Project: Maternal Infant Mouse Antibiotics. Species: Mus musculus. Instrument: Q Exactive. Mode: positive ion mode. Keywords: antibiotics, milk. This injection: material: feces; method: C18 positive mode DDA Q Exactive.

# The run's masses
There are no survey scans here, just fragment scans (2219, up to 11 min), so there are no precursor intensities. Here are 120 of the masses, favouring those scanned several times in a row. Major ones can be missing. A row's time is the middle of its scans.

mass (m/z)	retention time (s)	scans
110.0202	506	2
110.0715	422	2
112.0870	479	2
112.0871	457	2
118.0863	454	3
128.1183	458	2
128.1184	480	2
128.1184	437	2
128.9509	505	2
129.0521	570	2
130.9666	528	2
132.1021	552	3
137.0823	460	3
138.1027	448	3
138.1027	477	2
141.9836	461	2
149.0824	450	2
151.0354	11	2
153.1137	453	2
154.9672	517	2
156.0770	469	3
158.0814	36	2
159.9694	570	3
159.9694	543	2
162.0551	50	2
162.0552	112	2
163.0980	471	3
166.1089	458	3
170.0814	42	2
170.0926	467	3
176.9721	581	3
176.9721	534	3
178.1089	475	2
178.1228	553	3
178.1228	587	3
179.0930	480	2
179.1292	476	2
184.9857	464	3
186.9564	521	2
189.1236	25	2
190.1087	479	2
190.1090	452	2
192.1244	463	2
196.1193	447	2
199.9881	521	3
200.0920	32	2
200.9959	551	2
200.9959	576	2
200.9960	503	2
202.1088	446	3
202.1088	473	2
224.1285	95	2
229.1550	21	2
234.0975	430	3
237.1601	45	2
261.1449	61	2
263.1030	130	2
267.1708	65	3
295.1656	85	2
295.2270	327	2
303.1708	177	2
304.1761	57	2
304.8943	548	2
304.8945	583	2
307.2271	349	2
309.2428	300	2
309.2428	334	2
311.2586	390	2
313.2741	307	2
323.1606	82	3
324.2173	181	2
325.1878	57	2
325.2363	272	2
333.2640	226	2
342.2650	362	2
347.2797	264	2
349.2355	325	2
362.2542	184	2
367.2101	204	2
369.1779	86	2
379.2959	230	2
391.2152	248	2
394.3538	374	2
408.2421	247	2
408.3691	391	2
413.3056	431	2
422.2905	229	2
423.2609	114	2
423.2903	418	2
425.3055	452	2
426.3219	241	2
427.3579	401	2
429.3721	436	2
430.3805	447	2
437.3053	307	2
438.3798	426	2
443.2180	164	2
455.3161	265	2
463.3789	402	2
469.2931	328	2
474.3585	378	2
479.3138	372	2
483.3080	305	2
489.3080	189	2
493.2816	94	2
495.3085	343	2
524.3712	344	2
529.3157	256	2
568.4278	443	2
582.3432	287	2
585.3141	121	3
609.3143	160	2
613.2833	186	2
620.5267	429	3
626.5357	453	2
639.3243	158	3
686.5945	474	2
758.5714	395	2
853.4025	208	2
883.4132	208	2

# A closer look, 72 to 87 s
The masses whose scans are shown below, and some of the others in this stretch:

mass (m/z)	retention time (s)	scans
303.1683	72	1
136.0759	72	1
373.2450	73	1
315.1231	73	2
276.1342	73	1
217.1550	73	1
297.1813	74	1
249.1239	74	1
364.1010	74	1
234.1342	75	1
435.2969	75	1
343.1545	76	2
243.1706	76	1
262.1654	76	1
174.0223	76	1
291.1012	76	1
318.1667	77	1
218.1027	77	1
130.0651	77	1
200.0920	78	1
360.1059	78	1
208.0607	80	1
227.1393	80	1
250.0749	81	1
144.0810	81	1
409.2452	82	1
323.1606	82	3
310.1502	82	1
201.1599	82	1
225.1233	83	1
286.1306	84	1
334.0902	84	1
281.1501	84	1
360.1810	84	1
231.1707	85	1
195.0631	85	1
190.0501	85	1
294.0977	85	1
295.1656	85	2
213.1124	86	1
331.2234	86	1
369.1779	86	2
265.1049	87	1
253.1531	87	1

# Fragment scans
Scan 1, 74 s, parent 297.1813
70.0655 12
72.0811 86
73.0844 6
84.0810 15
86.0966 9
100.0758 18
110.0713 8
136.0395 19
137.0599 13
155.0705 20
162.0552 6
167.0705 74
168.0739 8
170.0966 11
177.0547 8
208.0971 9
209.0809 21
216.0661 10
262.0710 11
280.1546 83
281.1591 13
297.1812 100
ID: Ion formula C15H25N2O4+; adduct and structure open. (p = 1.00).
Peaks: 70.0655: C4H8N+; 72.0811: C4H10N+; 84.0810: C5H10N+; 86.0966: C5H12N+; 100.0758: C5H10NO+ (C10H15NO3 lost); 136.0395: C7H6NO2+ (C8H19NO2 lost); 137.0599: C8H9O2+ (C7H16N2O2 lost); 155.0705: C8H11O3+ (C7H14N2O lost); 162.0552: C9H8NO2+; 167.0705: C9H11O3+ (C6H14N2O lost); 170.0966: C12H12N+; 208.0971: C11H14NO3+ (C4H11NO lost); 209.0809: C11H13O4+ (C4H12N2 lost); 280.1546: C15H22NO4+ (NH3 lost); 297.1812: C15H25N2O4+ precursor

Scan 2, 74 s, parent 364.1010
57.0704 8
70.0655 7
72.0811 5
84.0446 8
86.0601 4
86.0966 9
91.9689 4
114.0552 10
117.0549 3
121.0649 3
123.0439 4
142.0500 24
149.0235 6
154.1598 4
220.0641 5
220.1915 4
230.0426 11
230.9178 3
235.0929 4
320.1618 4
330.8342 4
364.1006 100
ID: By mass alone: 142.0500 C6H8NO3+, 123.0439 C7H7O2+, 121.0649 C8H9O+, 117.0549 C5H9O3+, 114.0552 C5H8NO2+, 86.0966 C5H12N+, 86.0601 C4H8NO+, 84.0446 C4H6NO+, 72.0811 C4H10N+, 70.0655 C4H8N+, 57.0704 C4H9+. Ranked ion formulas (unconfirmed): C15H19NNaO8+, score 0.18.

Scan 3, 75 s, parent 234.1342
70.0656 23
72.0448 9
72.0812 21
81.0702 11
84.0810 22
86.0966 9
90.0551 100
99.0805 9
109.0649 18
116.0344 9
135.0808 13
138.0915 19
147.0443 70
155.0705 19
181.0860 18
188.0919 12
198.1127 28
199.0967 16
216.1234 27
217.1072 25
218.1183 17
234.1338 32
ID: Likely formula C10H19NO5 ([M+H]+, ion C10H20NO5+). (p = 0.72).
Peaks: 70.0656: C4H8N+ (C6H12O5 lost); 72.0448: C3H6NO+ (C7H14O4 lost); 72.0812: C4H10N+ (C6H10O5 lost); 81.0702: C6H9+ (C4H11NO5 lost); 84.0810: C5H10N+ (C5H10O5 lost); 86.0966: C5H12N+ (C5H8O5 lost); 90.0551: C3H8NO2+ (C7H12O3 lost); 99.0805: C6H11O+ (C4H9NO4 lost); 109.0649: C7H9O+; 116.0344: C4H6NO3+ (C6H14O2 lost); 135.0808: C9H11O+; 138.0915: C8H12NO+; 155.0705: C8H11O3+; 181.0860: C10H13O3+ (2 H2O + NH3 lost); 188.0919: C8H14NO4+ (C2H6O lost); 198.1127: C10H16NO3+ (2 H2O lost); 199.0967: C10H15O4+ (H2O + NH3 lost); 216.1234: C10H18NO4+ (H2O lost); 217.1072: C10H17O5+ (NH3 lost); 234.1338: C10H20NO5+ precursor
Ranked candidates for C10H19NO5 [M+H]+: CC(O)C(C)(C)C(O)C(=O)NCCC(=O)O 0.26; other 0.74

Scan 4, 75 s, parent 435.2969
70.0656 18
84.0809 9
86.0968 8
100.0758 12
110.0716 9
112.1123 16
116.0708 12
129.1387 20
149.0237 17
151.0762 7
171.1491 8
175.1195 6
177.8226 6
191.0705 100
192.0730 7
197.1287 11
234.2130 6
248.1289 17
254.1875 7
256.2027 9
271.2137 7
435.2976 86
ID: Ranked ion formulas (unconfirmed): C23H39N4O4+, score 0.53. The first would be C23H38N4O4 as [M+H]+. Under C23H39N4O4+: fragments: 271.2137 C13H27N4O2+, 256.2027 C13H26N3O2+, 254.1875 C13H24N3O2+, 248.1289 C14H18NO3+, 197.1287 C10H17N2O2+, 191.0705 C11H11O3+, 175.1195 C6H15N4O2+, 171.1491 C9H19N2O+, 151.0762 C9H11O2+, 149.0237 C8H5O3+, 129.1387 C7H17N2+, 116.0708 C5H10NO2+, 112.1123 C7H14N+, 110.0716 C5H8N3+, 100.0758 C5H10NO+, 86.0968 C5H12N+, 84.0809 C5H10N+, 70.0656 C4H8N+.

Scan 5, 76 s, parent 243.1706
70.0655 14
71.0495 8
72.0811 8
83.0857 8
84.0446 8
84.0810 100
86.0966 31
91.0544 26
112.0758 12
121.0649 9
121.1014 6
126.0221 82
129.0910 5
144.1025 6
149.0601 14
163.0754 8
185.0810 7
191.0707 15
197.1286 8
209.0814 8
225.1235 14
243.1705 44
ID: Best ion formula, uncertain: C12H23N2O3+. (p = 0.79).
Peaks: 70.0655: C4H8N+ (C8H15NO3 lost); 71.0495: C4H7O+ (C8H16N2O2 lost); 72.0811: C4H10N+ (C8H13NO3 lost); 83.0857: C6H11+ (C6H12N2O3 lost); 84.0446: C4H6NO+ (C8H17NO2 lost); 84.0810: C5H10N+ (C7H13NO3 lost); 86.0966: C5H12N+ (C7H11NO3 lost); 91.0544: C7H7+; 112.0758: C6H10NO+ (C6H13NO2 lost); 121.0649: C8H9O+; 129.0910: C7H13O2+ (C5H10N2O lost); 144.1025: C7H14NO2+ (C5H9NO lost); 197.1286: C10H17N2O2+ (C2H6O lost); 243.1705: C12H23N2O3+ precursor

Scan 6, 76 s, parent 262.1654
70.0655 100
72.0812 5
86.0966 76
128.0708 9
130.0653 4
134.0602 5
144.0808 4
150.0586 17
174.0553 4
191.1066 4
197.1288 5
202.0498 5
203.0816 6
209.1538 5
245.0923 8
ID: Likely formula C12H23NO5 ([M+H]+, ion C12H24NO5+). (p = 0.88). Class: Carboxylic acids and derivatives. This scan alone may not settle the call.
Peaks: 70.0655: C4H8N+ (C8H16O5 lost); 72.0812: C4H10N+ (C8H14O5 lost); 86.0966: C5H12N+ (C7H12O5 lost); 128.0708: C6H10NO2+ (C6H14O3 lost); 130.0653: C9H8N+; 134.0602: C8H8NO+; 144.0808: C10H10N+; 191.1066: C12H15O2+
Ranked candidates for C12H23NO5 [M+H]+: CC(C)CC(NC(=O)C(O)C(C)(C)CO)C(=O)O 0.11; CCC(C)C(NC(=O)C(O)C(C)(C)CO)C(=O)O (in silico) 0.04; other 0.85

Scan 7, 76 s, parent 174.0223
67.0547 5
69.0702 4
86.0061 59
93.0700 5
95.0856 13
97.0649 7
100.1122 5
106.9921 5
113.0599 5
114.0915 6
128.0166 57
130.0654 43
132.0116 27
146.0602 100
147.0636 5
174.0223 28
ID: Reads as calcium adduct ion (CaC8H8NO+). (p = 0.56)

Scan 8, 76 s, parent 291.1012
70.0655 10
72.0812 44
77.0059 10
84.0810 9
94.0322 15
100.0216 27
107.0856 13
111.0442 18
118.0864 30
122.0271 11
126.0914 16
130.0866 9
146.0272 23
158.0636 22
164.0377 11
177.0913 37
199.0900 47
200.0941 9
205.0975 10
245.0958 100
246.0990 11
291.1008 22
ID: Likely formula C11H18N2O5S ([M+H]+, ion C11H19N2O5S+). (p = 0.94). Class: Carboxylic acids and derivatives.
Peaks: 70.0655: C4H8N+; 72.0812: C4H10N+; 77.0059: C2H5OS+; 84.0810: C5H10N+; 94.0322: C2H8NOS+ (C9H11NO4 lost); 100.0216: C4H6NS+ (C7H13NO5 lost); 107.0856: C8H11+ (C3H8N2O5S lost); 111.0442: C6H7O2+ (C5H12N2O3S lost); 118.0864: C5H12NO2+ (C6H7NO3S lost); 122.0271: C3H8NO2S+ (C8H11NO3 lost); 126.0914: C7H12NO+ (C4H7NO4S lost); 130.0866: C6H12NO2+ (C5H7NO3S lost); 146.0272: C5H8NO2S+ (C6H11NO3 lost); 158.0636: C7H12NOS+ (C4H7NO4 lost); 164.0377: C5H10NO3S+ (C6H9NO2 lost); 199.0900: C9H15N2OS+ (C2H4O4 lost); 205.0975: C11H13N2O2+; 245.0958: C10H17N2O3S+ (CH2O2 lost); 291.1008: C11H19N2O5S+ precursor
Ranked candidates for C11H18N2O5S [M+H]+: CC(C)C(NC(=O)C1CSCC(C(=O)O)N1)C(=O)O (in silico) 0.19; other 0.81

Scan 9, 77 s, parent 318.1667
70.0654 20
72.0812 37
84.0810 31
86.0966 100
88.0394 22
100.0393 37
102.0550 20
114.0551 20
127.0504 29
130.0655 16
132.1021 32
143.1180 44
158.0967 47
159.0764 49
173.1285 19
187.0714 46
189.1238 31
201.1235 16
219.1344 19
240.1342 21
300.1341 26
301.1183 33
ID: Best ion formula, uncertain: C13H24N3O6+. (p = 0.55).
Peaks: 70.0654: C4H8N+; 72.0812: C4H10N+; 84.0810: C5H10N+; 86.0966: C5H12N+; 88.0394: C3H6NO2+; 100.0393: C4H6NO2+; 102.0550: C4H8NO2+; 114.0551: C5H8NO2+; 127.0504: C5H7N2O2+ (C8H17NO4 lost); 130.0655: C9H8N+; 132.1021: C6H14NO2+ (C7H10N2O4 lost); 143.1180: C7H15N2O+ (C6H9NO5 lost); 158.0967: C11H12N+; 159.0764: C6H11N2O3+ (C7H13NO3 lost); 173.1285: C8H17N2O2+ (C5H7NO4 lost); 187.0714: C7H11N2O4+ (C6H13NO2 lost); 189.1238: C8H17N2O3+ (C5H7NO3 lost); 201.1235: C9H17N2O3+ (C4H7NO3 lost); 219.1344: C9H19N2O4+ (C4H5NO2 lost); 240.1342: C11H18N3O3+ (C2H6O3 lost)
Ranked candidates for C13H23N3O6 [M+H]+: Gly-Glu-Leu, CC(C)CC(NC(=O)C(CCC(=O)O)NC(=O)CN)C(=O)O 0.07; Asp-Ala-Ile, CCC(C)C(NC(=O)C(C)NC(=O)C(N)CC(=O)O)C(=O)O 0.07; Ala-Asp-Ile, CCC(C)C(NC(=O)C(CC(=O)O)NC(=O)C(C)N)C(=O)O 0.06; Ala-Asp-Leu, CC(C)CC(NC(=O)C(CC(=O)O)NC(=O)C(C)N)C(=O)O 0.05; other 0.75

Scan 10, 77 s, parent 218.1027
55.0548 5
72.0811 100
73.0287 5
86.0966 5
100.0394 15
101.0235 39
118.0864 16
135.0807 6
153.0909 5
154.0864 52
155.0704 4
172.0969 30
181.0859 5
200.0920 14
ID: Likely 2-(3-carboxypropanoylamino)-3-methylbutanoic acid, CC(C)C(NC(=O)CCC(=O)O)C(=O)O (C9H15NO5, [M+H]+). (p = 0.71). Class: Carboxylic acids and derivatives.
Peaks: 55.0548: C4H7+ (C5H9NO5 lost); 72.0811: C4H10N+ valine immonium; 73.0287: C3H5O2+ (C6H11NO3 lost); 86.0966: C5H12N+ (C4H4O5 lost); 100.0394: C4H6NO2+ (C5H10O3 lost); 101.0235: C4H5O3+ (*C(=O)CCC(=O)O); 118.0864: C5H12NO2+ (*NC(C(=O)O)C(C)C); 154.0864: C8H12NO2+ (CH2O2 + H2O lost); 155.0704: C8H11O3+ (CH5NO2 lost); 172.0969: C8H14NO3+ (CH2O2 lost); 200.0920: C9H14NO4+ (H2O lost)
Ranked candidates for C9H15NO5 [M+H]+: 2-(3-carboxypropanoylamino)-3-methylbutanoic acid, CC(C)C(NC(=O)CCC(=O)O)C(=O)O 0.71; other 0.29

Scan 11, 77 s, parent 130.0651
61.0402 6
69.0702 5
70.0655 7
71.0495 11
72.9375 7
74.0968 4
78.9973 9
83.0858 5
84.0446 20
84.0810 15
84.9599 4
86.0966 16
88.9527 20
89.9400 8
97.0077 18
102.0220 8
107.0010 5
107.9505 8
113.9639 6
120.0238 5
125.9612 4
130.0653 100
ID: Ion formula C9H8N+; adduct and structure open. Possibly formed in the source.

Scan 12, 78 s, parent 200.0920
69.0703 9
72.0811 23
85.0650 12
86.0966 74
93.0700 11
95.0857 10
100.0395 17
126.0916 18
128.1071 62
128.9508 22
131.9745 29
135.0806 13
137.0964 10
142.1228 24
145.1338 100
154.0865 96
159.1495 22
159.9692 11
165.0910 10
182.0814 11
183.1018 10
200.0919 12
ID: Best ion formula, uncertain: C9H14NO4+. (p = 0.69).
Peaks: 69.0703: C5H9+ (C4H5NO4 lost); 72.0811: C4H10N+ (C5H4O4 lost); 85.0650: C5H9O+ (C4H5NO3 lost); 86.0966: C5H12N+ (C4H2O4 lost); 93.0700: C7H9+ (C2H5NO4 lost); 95.0857: C7H11+ (C2H3NO4 lost); 100.0395: C4H6NO2+ (C5H8O2 lost); 126.0916: C7H12NO+ (C2H2O3 lost); 128.1071: C7H14NO+ (C2O3 lost); 154.0865: C8H12NO2+ (CH2O2 lost); 182.0814: C9H12NO3+ (H2O lost); 200.0919: C9H14NO4+ precursor

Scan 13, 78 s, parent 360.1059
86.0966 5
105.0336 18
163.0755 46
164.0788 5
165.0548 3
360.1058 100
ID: Likely formula C16H19NO7 ([M+Na]+, ion C16H19NNaO7+). Another ion of the same compound would help confirm this. (p = 0.84).
Peaks: 86.0966: C5H12N+; 105.0336: C7H5O+; 163.0755: C10H11O2+ (C6H8NNaO5 lost); 165.0548: C9H9O3+ (C7H10NNaO4 lost); 360.1058: C16H19NNaO7+ precursor

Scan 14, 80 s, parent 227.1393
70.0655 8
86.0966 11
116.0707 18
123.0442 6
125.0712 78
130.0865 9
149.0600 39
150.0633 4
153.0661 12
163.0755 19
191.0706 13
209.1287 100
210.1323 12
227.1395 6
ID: Likely formula C11H18N2O3 ([M+H]+, ion C11H19N2O3+). (p = 0.94). Class: Carboxylic acids and derivatives.
Peaks: 70.0655: C4H8N+ (C7H11NO3 lost); 86.0966: C5H12N+ (C6H7NO3 lost); 116.0707: C5H10NO2+ (C6H9NO lost); 123.0442: C7H7O2+ (C4H12N2O lost); 125.0712: C6H9N2O+ (C5H10O2 lost); 130.0865: C6H12NO2+ (C5H7NO lost); 149.0600: C9H9O2+; 153.0661: C7H9N2O2+ (C4H10O lost); 163.0755: C10H11O2+; 209.1287: C11H17N2O2+ (H2O lost); 227.1395: C11H19N2O3+ precursor
Ranked candidates for C11H18N2O3 [M+H]+: Cyclo-(L-Pro-4-OH-Leu), CC(C)(O)CC1NC(=O)C2CCCN2C1=O 0.08; cyclo(2-Hydroxy-Pro-Leu), CC(C)CC1NC(=O)C2(O)CCCN2C1=O 0.07; other 0.85

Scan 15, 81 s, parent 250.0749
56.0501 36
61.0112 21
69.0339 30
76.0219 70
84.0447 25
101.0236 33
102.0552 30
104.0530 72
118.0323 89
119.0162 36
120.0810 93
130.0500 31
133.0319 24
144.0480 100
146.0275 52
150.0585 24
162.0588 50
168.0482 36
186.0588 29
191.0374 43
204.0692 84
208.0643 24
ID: Likely formula C9H15NO5S ([M+H]+, ion C9H16NO5S+). (p = 0.94). Class: Carboxylic acids and derivatives.
Peaks: 56.0501: C3H6N+ (C6H10O5S lost); 61.0112: C2H5S+ (C7H11NO5 lost); 69.0339: C4H5O+ (C5H11NO4S lost); 76.0219: C2H6NS+ (C7H10O5 lost); 84.0447: C4H6NO+ (C5H10O4S lost); 101.0236: C4H5O3+ (C5H11NO2S lost); 102.0552: C4H8NO2+ (C5H8O3S lost); 104.0530: C4H10NS+ (C5H6O5 lost); 118.0323: C4H8NOS+ (C5H8O4 lost); 119.0162: C4H7O2S+ (C5H9NO3 lost); 120.0810: C8H10N+; 130.0500: C5H8NO3+ (C4H8O2S lost); 133.0319: C5H9O2S+ (C4H7NO3 lost); 144.0480: C6H10NOS+ (C3H6O4 lost); 146.0275: C5H8NO2S+ (C4H8O3 lost); 150.0585: C5H12NO2S+ (C4H4O3 lost); 162.0588: C6H12NO2S+ (C3H4O3 lost); 168.0482: C8H10NOS+; 186.0588: C8H12NO2S+ (CH2O2 + H2O lost); 191.0374: C7H11O4S+ (C2H5NO lost); 204.0692: C8H14NO3S+ (CH2O2 lost); 208.0643: C7H14NO4S+ (C2H2O lost)
Ranked candidates for C9H15NO5S [M+H]+: CC(=O)NC(CSCC(C)C(=O)O)C(=O)O 0.35; 3-[(2R)-2-acetamido-2-carboxyethyl]sulfanylbutanoic acid, CC(=O)NC(CSC(C)CC(=O)O)C(=O)O 0.26; other 0.39

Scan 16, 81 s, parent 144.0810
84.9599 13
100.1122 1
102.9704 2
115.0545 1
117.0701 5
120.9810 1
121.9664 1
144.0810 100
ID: Best ion formula, uncertain: C10H10N+.

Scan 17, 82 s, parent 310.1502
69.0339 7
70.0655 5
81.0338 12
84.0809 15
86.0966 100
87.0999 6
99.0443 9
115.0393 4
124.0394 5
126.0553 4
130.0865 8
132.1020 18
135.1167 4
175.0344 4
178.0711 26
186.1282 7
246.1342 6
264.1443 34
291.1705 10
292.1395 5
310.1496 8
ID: Likely formula C12H23NO8 ([M+H]+, ion C12H24NO8+). (p = 0.96). Class: Carboxylic acids and derivatives.
Peaks: 69.0339: C4H5O+; 70.0655: C4H8N+; 81.0338: C5H5O+; 84.0809: C5H10N+; 86.0966: C5H12N+; 99.0443: C5H7O2+; 115.0393: C5H7O3+ (C7H17NO5 lost); 124.0394: C6H6NO2+; 126.0553: C6H8NO2+; 130.0865: C6H12NO2+ (C6H12O6 lost); 132.1020: C6H14NO2+ (C6H10O6 lost); 135.1167: C10H15+; 178.0711: C6H12NO5+ (C6H12O3 lost); 246.1342: C11H20NO5+ (CH2O2 + H2O lost); 264.1443: C11H22NO6+ (CH2O2 lost); 292.1395: C12H22NO7+ (H2O lost); 310.1496: C12H24NO8+ precursor
Ranked candidates for C12H23NO8 [M+H]+: CCC(C)C(NC(=O)C(O)C(O)C(O)C(O)CO)C(=O)O (in silico) 0.16; CC(C)CC(NC(=O)C(O)C(O)C(O)C(O)CO)C(=O)O 0.12; other 0.72

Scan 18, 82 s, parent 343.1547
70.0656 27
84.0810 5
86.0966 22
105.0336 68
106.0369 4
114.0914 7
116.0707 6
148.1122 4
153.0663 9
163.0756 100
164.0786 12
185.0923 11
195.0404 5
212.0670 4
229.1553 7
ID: By mass alone: 153.0663 C7H9N2O2+, 116.0707 C5H10NO2+, 114.0914 C6H12NO+, 86.0966 C5H12N+, 84.0810 C5H10N+, 70.0656 C4H8N+.

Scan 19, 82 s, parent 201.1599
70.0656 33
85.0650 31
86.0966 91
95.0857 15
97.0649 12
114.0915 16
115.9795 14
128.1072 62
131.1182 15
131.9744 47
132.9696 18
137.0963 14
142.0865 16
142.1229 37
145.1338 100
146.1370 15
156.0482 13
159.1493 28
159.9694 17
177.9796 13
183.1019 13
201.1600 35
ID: Likely formula C10H20N2O2 ([M+H]+, ion C10H21N2O2+). (p = 0.93). Class: Carboxylic acids and derivatives.
Peaks: 70.0656: C4H8N+ (C6H13NO2 lost); 85.0650: C5H9O+ (C5H12N2O lost); 86.0966: C5H12N+ (C5H9NO2 lost); 95.0857: C7H11+ (C3H10N2O2 lost); 97.0649: C6H9O+ (C4H12N2O lost); 114.0915: C6H12NO+ (C4H9NO lost); 128.1072: C7H14NO+ (C3H7NO lost); 131.1182: C6H15N2O+ (C4H6O lost); 137.0963: C9H13O+; 142.0865: C7H12NO2+ (C3H9N lost); 142.1229: C8H16NO+ (C2H5NO lost); 145.1338: C7H17N2O+ (C3H4O lost); 159.1493: C8H19N2O+ (C2H2O lost); 201.1600: C10H21N2O2+ precursor
Ranked candidates for C10H20N2O2 [M+H]+: CCC(=O)NCCCCCNC(C)=O (in silico) 0.13; other 0.87

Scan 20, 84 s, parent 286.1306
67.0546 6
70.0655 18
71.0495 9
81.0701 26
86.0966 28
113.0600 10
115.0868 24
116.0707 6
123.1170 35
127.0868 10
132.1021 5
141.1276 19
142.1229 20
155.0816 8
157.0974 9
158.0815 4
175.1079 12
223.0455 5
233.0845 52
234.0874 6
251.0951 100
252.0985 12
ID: By mass alone: 157.0974 C7H13N2O2+, 155.0816 C7H11N2O2+, 142.1229 C8H16NO+, 141.1276 C9H17O+, 132.1021 C6H14NO2+, 127.0868 C6H11N2O+, 123.1170 C9H15+, 116.0707 C5H10NO2+, 115.0868 C5H11N2O+, 113.0600 C6H9O2+, 86.0966 C5H12N+, 81.0701 C6H9+, 71.0495 C4H7O+, 70.0655 C4H8N+, 67.0546 C5H7+.

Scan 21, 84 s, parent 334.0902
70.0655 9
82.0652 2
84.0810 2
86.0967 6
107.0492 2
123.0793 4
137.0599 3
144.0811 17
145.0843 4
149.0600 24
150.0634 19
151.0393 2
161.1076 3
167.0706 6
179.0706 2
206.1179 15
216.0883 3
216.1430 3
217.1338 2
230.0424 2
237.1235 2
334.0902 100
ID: By mass alone: 167.0706 C9H11O3+, 144.0811 C10H10N+, 137.0599 C8H9O2+, 107.0492 C7H7O+, 86.0967 C5H12N+, 84.0810 C5H10N+, 82.0652 C5H8N+, 70.0655 C4H8N+.

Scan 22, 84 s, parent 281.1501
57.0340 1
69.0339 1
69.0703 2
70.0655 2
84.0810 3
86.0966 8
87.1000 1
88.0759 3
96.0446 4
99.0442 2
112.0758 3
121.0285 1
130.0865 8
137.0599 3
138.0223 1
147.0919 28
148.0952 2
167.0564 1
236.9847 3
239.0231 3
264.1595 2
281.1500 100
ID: [M+H]+ of C14H20N2O4; a weak lead is COc1cc(C=CC(=O)NCC(O)CCN)ccc1O or something close to it. This scan alone may not settle the call. (p = 0.51).
Peaks: 57.0340: C3H5O+; 69.0339: C4H5O+; 69.0703: C5H9+; 70.0655: C4H8N+; 84.0810: C5H10N+ (C9H11NO4 lost); 86.0966: C5H12N+ (C9H9NO4 lost); 88.0759: C4H10NO+ (C10H11NO3 lost); 96.0446: C5H6NO+ (C9H15NO3 lost); 99.0442: C5H7O2+ (C9H14N2O2 lost); 112.0758: C6H10NO+ (C8H11NO3 lost); 121.0285: C7H5O2+ (C7H16N2O2 lost); 130.0865: C6H12NO2+ (C8H9NO2 lost); 137.0599: C8H9O2+ (C6H12N2O2 lost); 147.0919: C9H11N2+ (C5H10O4 lost); 281.1500: C14H21N2O4+ precursor
Ranked candidates for C14H20N2O4 [M+H]+: COc1cc(C=CC(=O)NCC(O)CCN)ccc1O 0.33; COc1cc(C=CC(O)=NCCC(O)CN)ccc1O 0.09; other 0.58

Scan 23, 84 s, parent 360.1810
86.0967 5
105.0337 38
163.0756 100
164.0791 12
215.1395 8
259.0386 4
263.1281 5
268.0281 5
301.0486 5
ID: [M+NH4]+ of C20H22O5; best candidate, uncertain: Di(propylene glycol) dibenzoate, CC(COCC(C)OC(=O)c1ccccc1)OC(=O)c1ccccc1. (p = 0.60). Class: Benzene and substituted derivatives.
Peaks: 105.0337: C7H5O+; 163.0756: C10H11O2+ (C10H15NO3 lost); 263.1281: C15H19O4+ (C5H7NO lost)
Ranked candidates for C20H22O5 [M+NH4]+: Di(propylene glycol) dibenzoate, CC(COCC(C)OC(=O)c1ccccc1)OC(=O)c1ccccc1 0.60; 2-(2-benzoyloxypropoxy)propyl benzoate, CC(COC(=O)c1ccccc1)OCC(C)OC(=O)c1ccccc1 0.14; 2-(1-benzoyloxypropan-2-yloxy)propyl benzoate, CC(COC(=O)c1ccccc1)OC(C)COC(=O)c1ccccc1 0.06; 3-(3-benzoyloxypropoxy)propyl benzoate, O=C(OCCCOCCCOC(=O)c1ccccc1)c1ccccc1 0.04; other 0.16

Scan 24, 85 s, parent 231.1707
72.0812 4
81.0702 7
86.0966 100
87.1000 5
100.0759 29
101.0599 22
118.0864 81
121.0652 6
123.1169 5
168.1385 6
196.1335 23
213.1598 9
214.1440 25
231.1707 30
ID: Likely formula C11H22N2O3 ([M+H]+, ion C11H23N2O3+). (p = 0.97). Class: Carboxylic acids and derivatives.
Peaks: 72.0812: C4H10N+ (C7H13NO3 lost); 81.0702: C6H9+ (C5H14N2O3 lost); 86.0966: C5H12N+ (C6H11NO3 lost); 100.0759: C5H10NO+ (C6H13NO2 lost); 101.0599: C5H9O2+ (C6H14N2O lost); 118.0864: C5H12NO2+ (C6H11NO lost); 121.0652: C8H9O+; 123.1169: C9H15+ (C2H8N2O3 lost); 168.1385: C10H18NO+ (CH5NO2 lost); 196.1335: C11H18NO2+ (H2O + NH3 lost); 213.1598: C11H21N2O2+ (H2O lost); 214.1440: C11H20NO3+ (NH3 lost); 231.1707: C11H23N2O3+ precursor

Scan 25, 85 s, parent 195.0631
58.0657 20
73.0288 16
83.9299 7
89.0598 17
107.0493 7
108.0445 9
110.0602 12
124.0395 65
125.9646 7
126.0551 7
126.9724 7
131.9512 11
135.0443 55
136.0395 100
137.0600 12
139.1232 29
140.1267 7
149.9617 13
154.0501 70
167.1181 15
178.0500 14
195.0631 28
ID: Best ion formula, uncertain: C8H12NaO4+. This scan alone may not settle the call. Much of the strong signal is not assigned to this ion.

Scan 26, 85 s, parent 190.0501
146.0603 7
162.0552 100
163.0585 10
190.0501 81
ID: Likely Kynurenic acid, O=C(O)c1cc(=O)c2ccccc2[nH]1 (C10H7NO3, [M+H]+). (p = 0.78).
Peaks: 146.0603: C9H8NO+ (CO2 lost); 162.0552: C9H8NO2+ (CO lost); 190.0501: C10H8NO3+ precursor
Ranked candidates for C10H7NO3 [M+H]+: Kynurenic acid, O=C(O)c1cc(=O)c2ccccc2[nH]1 0.78; other 0.22

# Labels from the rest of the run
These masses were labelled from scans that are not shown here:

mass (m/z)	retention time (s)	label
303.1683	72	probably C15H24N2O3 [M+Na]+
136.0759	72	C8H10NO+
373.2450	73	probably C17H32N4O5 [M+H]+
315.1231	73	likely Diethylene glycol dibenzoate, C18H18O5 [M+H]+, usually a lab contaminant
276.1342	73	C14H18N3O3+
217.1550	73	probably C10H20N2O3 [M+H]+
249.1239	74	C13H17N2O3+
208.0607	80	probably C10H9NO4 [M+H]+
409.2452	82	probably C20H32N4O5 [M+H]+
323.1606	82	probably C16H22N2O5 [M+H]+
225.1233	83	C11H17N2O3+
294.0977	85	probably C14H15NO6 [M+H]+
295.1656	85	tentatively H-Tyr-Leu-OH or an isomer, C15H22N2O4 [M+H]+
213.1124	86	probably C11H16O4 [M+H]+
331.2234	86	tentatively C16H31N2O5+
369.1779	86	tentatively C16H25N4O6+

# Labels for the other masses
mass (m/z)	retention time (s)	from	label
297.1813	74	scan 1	C15H25N2O4+
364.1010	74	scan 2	not assigned
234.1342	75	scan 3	probably C10H19NO5 [M+H]+
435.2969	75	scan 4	not assigned
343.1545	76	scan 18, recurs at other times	not assigned (perhaps background, or a peak's tail)
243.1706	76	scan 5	tentatively C12H23N2O3+
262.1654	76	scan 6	probably C12H23NO5 [M+H]+
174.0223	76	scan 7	probably a calcium adduct ion
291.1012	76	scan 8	probably C11H18N2O5S [M+H]+
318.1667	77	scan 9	tentatively C13H24N3O6+
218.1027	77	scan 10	likely 2-(3-carboxypropanoylamino)-3-methylbutanoic acid, C9H15NO5 [M+H]+
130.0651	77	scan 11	probably C9H8N+
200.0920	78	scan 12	tentatively C9H14NO4+
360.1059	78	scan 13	probably C16H19NO7 [M+Na]+
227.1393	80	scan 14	probably C11H18N2O3 [M+H]+
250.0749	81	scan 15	probably C9H15NO5S [M+H]+
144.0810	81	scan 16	tentatively C10H10N+
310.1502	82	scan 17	probably C12H23NO8 [M+H]+
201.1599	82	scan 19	probably C10H20N2O2 [M+H]+
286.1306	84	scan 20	not assigned
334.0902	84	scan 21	not assigned
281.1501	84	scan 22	tentatively COc1cc(C=CC(=O)NCC(O)CCN)ccc1O or an isomer, C14H20N2O4 [M+H]+
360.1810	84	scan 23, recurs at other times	tentatively Di(propylene glycol) dibenzoate, C20H22O5 [M+NH4]+, usually a lab contaminant (perhaps background, or a peak's tail)
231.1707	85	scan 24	probably C11H22N2O3 [M+H]+
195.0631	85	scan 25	tentatively C8H12NaO4+ (the spectrum may be mixed)
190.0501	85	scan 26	likely Kynurenic acid, C10H7NO3 [M+H]+
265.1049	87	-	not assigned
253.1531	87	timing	probably [M+Na]+ of the molecule that gives 231.1707 (C11H22N2O3)

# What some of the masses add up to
- At 85 s, 2 masses probably come from one molecule, C11H22N2O3: 231.1707 [M+H]+ and 253.1531 [M+Na]+.